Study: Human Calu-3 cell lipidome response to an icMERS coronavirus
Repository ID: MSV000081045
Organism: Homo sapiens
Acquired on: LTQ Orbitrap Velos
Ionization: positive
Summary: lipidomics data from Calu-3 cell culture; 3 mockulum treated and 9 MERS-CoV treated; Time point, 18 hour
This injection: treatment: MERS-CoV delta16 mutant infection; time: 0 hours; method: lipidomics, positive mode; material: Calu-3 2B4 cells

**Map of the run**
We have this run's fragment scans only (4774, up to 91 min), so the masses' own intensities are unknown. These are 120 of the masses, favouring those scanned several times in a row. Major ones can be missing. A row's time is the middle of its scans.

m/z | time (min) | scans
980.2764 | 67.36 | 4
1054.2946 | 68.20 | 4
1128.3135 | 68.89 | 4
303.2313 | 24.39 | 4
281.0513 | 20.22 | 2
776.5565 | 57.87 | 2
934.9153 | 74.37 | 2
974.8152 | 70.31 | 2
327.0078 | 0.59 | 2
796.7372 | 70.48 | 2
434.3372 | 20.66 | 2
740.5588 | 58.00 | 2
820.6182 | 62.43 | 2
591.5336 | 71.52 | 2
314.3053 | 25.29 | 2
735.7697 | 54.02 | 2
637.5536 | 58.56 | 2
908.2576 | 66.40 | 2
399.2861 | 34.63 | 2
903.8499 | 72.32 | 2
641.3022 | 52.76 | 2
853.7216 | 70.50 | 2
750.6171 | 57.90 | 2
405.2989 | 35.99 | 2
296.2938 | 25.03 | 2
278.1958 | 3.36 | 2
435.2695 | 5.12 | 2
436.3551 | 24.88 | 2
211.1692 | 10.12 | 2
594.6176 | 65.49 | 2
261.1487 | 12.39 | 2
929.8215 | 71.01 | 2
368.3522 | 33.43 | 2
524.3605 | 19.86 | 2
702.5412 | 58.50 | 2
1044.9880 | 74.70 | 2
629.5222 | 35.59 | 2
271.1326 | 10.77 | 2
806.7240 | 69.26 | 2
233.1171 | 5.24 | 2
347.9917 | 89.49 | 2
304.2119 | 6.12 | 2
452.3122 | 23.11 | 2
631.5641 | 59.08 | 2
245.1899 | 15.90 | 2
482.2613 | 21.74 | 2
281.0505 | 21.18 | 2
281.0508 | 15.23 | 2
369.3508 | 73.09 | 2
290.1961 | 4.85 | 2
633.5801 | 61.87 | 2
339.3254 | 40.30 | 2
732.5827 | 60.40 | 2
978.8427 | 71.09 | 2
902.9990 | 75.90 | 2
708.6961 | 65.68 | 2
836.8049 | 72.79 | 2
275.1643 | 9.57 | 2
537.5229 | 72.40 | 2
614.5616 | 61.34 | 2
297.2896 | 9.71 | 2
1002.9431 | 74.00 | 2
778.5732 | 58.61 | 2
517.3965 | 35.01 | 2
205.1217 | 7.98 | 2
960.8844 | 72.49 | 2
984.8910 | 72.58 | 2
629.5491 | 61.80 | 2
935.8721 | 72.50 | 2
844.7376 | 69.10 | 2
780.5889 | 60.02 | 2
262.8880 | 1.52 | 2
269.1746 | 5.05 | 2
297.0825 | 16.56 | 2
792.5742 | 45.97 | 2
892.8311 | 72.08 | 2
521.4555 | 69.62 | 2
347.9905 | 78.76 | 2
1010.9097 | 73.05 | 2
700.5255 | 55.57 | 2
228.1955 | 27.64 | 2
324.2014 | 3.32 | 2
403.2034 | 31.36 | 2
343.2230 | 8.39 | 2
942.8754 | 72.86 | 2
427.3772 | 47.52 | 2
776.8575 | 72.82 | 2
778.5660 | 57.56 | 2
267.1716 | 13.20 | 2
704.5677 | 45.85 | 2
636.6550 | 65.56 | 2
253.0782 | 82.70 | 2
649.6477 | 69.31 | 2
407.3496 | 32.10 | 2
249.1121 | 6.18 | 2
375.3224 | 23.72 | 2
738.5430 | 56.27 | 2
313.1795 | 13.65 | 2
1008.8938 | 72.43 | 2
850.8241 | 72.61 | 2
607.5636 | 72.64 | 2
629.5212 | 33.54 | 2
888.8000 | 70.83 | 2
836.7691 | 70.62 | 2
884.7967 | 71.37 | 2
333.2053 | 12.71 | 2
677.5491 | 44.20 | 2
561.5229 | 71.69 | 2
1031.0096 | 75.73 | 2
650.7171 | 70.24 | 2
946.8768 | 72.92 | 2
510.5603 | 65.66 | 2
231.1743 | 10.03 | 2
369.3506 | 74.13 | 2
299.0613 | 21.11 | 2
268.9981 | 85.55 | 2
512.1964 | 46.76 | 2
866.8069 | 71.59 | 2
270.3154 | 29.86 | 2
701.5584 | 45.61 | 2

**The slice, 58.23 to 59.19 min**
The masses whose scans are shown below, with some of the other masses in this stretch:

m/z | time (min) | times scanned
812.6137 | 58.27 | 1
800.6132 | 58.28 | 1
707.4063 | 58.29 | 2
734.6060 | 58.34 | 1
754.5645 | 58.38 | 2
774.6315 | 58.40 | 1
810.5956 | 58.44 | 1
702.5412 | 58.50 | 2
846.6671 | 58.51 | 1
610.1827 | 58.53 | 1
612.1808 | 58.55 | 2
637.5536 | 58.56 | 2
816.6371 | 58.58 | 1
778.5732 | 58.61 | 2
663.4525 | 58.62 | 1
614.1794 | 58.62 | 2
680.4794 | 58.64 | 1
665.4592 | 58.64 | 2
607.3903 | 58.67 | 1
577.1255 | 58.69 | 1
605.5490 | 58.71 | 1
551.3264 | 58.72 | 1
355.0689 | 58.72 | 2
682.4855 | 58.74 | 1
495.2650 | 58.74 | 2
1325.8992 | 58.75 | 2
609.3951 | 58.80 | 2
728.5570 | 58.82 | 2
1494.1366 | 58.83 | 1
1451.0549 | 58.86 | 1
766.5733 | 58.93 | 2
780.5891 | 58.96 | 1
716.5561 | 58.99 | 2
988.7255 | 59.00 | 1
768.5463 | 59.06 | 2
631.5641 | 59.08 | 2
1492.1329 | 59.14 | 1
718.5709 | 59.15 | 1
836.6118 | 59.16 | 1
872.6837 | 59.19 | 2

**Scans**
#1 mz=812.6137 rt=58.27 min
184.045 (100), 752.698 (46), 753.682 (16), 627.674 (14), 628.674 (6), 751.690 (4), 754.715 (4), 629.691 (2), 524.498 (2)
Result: Tentative composition C46H87NO8P+. A better scan would help confirm this.

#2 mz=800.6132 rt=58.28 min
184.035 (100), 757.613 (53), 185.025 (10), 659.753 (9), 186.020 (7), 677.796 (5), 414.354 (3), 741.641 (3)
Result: Tentative composition C45H87NO8P+. A better scan would help confirm this.

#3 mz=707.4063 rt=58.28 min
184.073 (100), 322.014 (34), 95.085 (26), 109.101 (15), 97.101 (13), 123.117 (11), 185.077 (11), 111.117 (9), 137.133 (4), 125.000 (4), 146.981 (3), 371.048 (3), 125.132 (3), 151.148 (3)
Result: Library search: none. No confident formula. Low-mass fragments fit 123.117 C9H15+, 111.117 C8H15+, 109.101 C8H13+, 97.101 C7H13+, 95.085 C7H11+.

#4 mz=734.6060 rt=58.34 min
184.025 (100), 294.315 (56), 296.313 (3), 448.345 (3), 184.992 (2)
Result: Tentative composition C41H85NO7P+. A better scan would help confirm this.

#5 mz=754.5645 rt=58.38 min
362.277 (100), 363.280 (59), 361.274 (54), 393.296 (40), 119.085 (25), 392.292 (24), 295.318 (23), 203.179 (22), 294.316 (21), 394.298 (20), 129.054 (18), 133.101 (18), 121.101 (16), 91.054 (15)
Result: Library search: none. No confident formula. Low-mass fragments fit 133.101 C10H13+, 129.054 C6H9O3+, 121.101 C9H13+, 119.085 C9H11+, 91.054 C7H7+.

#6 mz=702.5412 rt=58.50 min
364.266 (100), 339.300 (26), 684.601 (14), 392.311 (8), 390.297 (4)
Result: Tentative composition C39H77NO7P+. A better scan would help confirm this.

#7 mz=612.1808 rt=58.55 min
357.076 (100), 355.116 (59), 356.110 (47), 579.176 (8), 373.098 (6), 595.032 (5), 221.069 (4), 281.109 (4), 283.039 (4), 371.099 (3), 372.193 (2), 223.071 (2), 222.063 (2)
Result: Likely siloxane background ion. A better scan would help confirm this.

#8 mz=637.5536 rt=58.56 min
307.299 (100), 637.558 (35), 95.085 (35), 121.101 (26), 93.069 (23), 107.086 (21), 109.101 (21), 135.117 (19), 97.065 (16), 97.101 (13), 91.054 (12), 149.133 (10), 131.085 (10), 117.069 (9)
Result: Tentative composition C43H73O3+.
Fragment ions: 91.054 C7H7+; 93.069 C7H9+; 95.085 C7H11+; 97.065 C6H9O+; 97.101 C7H13+; 107.086 C8H11+; 109.101 C8H13+; 117.069 C9H9+; 121.101 C9H13+; 131.085 C10H11+; 135.117 C10H15+; 149.133 C11H17+; 307.299 C21H39O+; 637.558 C43H73O3+ (precursor)

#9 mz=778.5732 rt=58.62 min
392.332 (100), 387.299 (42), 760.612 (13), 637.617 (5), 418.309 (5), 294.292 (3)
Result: Composition C45H81NO7P+; not identified further. Class: Glycerophospholipids. A better scan would help confirm this.
Fragment ions: 392.332 C28H42N+

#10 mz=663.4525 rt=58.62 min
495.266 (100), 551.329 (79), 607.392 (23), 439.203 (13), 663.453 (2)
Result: [M+H]+ of C42H63O4P; probably Tris(2,4-di-tert-butylphenyl)phosphate, CC(C)(C)c1ccc(OP(=O)(Oc2ccc(C(C)(C)C)cc2C(C)(C)C)Oc2ccc(C(C)(C)C)cc2C(C)(C)C)c(C(C)(C)C)c1 or a near isomer. Class: Organic phosphoric acids and derivatives.
Fragment ions: 439.203 C26H32O4P+; 495.266 C30H40O4P+; 551.329 C34H48O4P+; 607.392 C38H56O4P+; 663.453 C42H64O4P+ (precursor)
Candidates for C42H63O4P [M+H]+, with the chance of each: Tris(2,4-di-tert-butylphenyl)phosphate, CC(C)(C)c1ccc(OP(=O)(Oc2ccc(C(C)(C)C)cc2C(C)(C)C)Oc2ccc(C(C)(C)C)cc2C(C)(C)C)c(C(C)(C)C)c1 0.40; tris(3,5-ditert-butylphenyl) phosphate, CC(C)(C)c1cc(OP(=O)(Oc2cc(C(C)(C)C)cc(C(C)(C)C)c2)Oc2cc(C(C)(C)C)cc(C(C)(C)C)c2)cc(C(C)(C)C)c1 0.04; not listed 0.56

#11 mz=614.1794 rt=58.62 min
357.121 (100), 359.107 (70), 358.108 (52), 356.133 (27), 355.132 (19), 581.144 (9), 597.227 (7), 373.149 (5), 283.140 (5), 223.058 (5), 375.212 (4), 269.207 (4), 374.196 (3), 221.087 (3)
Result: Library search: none. Tentative formulas, best first: C29H32N3O10S+ 0.09.

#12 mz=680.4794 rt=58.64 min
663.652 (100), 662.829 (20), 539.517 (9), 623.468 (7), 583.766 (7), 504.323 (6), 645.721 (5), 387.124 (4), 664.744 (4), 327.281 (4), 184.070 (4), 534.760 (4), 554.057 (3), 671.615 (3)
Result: Composition C42H67NO4P+; not identified further. Another ion of the same compound would help confirm this. Much of the strong signal is not assigned to this ion.

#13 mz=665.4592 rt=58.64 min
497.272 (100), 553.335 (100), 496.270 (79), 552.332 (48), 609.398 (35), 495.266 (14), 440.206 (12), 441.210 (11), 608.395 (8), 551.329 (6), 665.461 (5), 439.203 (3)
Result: Composition C42H64O4P+; not identified further. The selected precursor is its M+2 isotope peak.

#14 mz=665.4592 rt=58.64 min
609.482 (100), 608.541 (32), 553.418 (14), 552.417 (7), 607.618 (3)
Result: Composition C42H64O4P+; not identified further. The selected precursor is its M+2 isotope peak.

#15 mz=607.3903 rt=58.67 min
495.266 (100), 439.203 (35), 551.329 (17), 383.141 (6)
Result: Likely formula C38H55O4P ([M+H]+, ion C38H56O4P+). Class: Organic phosphoric acids and derivatives.
Fragment ions: 383.141 C22H24O4P+; 439.203 C26H32O4P+; 495.266 C30H40O4P+; 551.329 C34H48O4P+
Candidates for C38H55O4P [M+H]+, with the chance of each: CC(C)(C)c1ccc(OP(=O)(Oc2ccc(C(C)(C)C)cc2C(C)(C)C)Oc2ccc(C(C)(C)C)cc2C(C)(C)C)cc1 (in silico) 0.16; (2-tert-butylphenyl) bis(2,4-ditert-butylphenyl) phosphate, CC(C)(C)c1ccc(OP(=O)(Oc2ccccc2C(C)(C)C)Oc2ccc(C(C)(C)C)cc2C(C)(C)C)c(C(C)(C)C)c1 0.04; not listed 0.80

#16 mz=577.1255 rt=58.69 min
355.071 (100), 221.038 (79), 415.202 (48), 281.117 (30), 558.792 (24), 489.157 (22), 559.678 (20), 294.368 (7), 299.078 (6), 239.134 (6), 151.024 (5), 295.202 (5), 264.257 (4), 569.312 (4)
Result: Likely siloxane background ion. A better scan would help confirm this.

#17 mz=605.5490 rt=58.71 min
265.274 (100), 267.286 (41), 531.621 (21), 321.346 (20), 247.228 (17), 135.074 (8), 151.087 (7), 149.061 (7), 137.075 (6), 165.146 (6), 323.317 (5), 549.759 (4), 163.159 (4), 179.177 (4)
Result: Composition C39H73O4+; not identified further. A better scan would help confirm this.

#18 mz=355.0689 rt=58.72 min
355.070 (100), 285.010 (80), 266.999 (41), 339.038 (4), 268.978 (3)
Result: Likely siloxane background ion.

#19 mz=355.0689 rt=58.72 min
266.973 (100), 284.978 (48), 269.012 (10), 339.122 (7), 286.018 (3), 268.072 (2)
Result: Likely inorganic or metal-containing ion.

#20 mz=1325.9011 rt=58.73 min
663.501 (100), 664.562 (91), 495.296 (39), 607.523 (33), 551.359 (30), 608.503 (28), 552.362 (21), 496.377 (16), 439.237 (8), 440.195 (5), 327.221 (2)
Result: Tentative composition C84H127O8P2+. Another ion of the same compound would help confirm this. Much of the strong signal is not assigned to this ion.

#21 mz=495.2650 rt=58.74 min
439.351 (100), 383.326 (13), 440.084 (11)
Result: Composition C30H40O4P+; not identified further. A better scan would help confirm this. Much of the strong signal is not assigned to this ion.

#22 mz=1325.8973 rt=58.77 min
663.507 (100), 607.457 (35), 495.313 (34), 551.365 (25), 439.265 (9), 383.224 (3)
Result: Composition C84H127O8P2+; not identified further. Another ion of the same compound would help confirm this. Much of the strong signal is not assigned to this ion.

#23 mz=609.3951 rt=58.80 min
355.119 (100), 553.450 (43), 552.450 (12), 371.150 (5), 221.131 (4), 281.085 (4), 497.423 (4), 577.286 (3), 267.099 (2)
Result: Likely siloxane background ion. A better scan would help confirm this.

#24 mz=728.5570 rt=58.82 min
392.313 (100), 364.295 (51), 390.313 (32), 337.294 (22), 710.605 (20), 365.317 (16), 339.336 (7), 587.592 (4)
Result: Tentative composition C41H79NO7P+. A better scan would help confirm this.

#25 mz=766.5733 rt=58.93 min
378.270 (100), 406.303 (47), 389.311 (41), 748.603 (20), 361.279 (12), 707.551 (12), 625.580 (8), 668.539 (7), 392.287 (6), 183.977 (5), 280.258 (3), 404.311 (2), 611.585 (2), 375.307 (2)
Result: Tentative composition C44H81NO7P+.

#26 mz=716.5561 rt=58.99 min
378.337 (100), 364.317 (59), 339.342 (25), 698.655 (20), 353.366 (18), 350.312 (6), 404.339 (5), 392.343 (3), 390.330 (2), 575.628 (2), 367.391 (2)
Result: Tentative composition C40H79NO7P+. A better scan would help confirm this.
Fragment ions: 378.337 C24H44NO2+

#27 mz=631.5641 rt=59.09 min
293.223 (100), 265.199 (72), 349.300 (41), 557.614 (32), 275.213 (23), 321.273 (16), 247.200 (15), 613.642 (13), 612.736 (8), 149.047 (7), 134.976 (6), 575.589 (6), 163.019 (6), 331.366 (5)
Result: Tentative composition C41H75O4+. A better scan would help confirm this. Much of the strong signal is not assigned to this ion.

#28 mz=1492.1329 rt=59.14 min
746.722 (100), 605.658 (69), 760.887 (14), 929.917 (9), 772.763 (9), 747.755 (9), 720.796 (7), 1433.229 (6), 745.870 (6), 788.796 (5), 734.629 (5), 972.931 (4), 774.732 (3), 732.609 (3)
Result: Tentative composition C82H161N2O16P2+. Another ion of the same compound would help confirm this. Much of the strong signal is not assigned to this ion.

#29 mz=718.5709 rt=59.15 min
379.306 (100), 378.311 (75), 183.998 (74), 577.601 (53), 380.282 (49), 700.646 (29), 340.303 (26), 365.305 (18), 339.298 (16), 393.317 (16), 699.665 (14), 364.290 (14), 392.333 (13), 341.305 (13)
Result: Tentative composition C40H81NO7P+. A better scan would help confirm this.

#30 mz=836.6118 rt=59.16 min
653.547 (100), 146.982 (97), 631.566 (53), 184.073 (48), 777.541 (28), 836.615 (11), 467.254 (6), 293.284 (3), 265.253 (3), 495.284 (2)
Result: Likely formula C46H88NO8P ([M+Na]+, ion C46H88NNaO8P+). Class: Glycerophospholipids. A better scan would help confirm this.
Fragment ions: 146.982 C2H5NaO4P+; 467.254 C23H41NaO6P+; 777.541 C43H79NaO8P+; 836.615 C46H88NNaO8P+ (precursor)

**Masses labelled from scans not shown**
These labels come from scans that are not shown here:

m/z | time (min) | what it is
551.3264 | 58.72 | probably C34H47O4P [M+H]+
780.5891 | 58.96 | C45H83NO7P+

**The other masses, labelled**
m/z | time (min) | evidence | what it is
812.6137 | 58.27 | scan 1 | tentatively C46H87NO8P+
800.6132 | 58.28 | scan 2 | tentatively C45H87NO8P+
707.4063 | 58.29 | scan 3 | unassigned
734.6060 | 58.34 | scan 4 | tentatively C41H85NO7P+
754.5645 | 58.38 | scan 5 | unassigned
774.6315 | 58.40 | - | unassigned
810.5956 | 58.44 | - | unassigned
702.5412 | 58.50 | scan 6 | tentatively C39H77NO7P+
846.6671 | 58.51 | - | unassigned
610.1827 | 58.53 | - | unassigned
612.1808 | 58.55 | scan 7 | probably a siloxane background ion
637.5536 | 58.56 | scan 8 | tentatively C43H73O3+
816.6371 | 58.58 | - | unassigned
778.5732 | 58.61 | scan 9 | probably C45H81NO7P+
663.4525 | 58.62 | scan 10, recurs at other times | likely Tris(2,4-di-tert-butylphenyl)phosphate or an isomer, C42H63O4P [M+H]+, usually a lab contaminant (perhaps background, or a peak's tail)
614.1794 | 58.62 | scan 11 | unassigned
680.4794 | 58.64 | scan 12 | probably C42H67NO4P+ (the spectrum may be mixed)
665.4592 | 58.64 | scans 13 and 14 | perhaps an isotope peak of C42H64O4P+
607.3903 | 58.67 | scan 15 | probably C38H55O4P [M+H]+
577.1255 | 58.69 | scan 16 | probably a siloxane background ion
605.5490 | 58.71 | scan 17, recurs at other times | probably C39H73O4+ (perhaps background, or a peak's tail)
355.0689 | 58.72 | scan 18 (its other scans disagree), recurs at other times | probably a siloxane background ion (perhaps background, or a peak's tail)
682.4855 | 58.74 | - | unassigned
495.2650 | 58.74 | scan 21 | probably C30H40O4P+ (the spectrum may be mixed)
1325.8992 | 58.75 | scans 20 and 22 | tentatively C84H127O8P2+ (the spectrum may be mixed)
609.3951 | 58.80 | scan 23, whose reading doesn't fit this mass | unassigned
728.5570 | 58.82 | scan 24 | tentatively C41H79NO7P+
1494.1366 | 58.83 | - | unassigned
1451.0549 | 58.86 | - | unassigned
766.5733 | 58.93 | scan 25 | tentatively C44H81NO7P+
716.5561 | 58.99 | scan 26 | tentatively C40H79NO7P+
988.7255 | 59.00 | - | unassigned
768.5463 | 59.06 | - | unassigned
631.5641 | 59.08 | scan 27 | tentatively C41H75O4+ (the spectrum may be mixed)
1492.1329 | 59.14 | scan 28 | tentatively C82H161N2O16P2+ (the spectrum may be mixed)
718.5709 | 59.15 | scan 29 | tentatively C40H81NO7P+
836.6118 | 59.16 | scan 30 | probably C46H88NO8P [M+Na]+
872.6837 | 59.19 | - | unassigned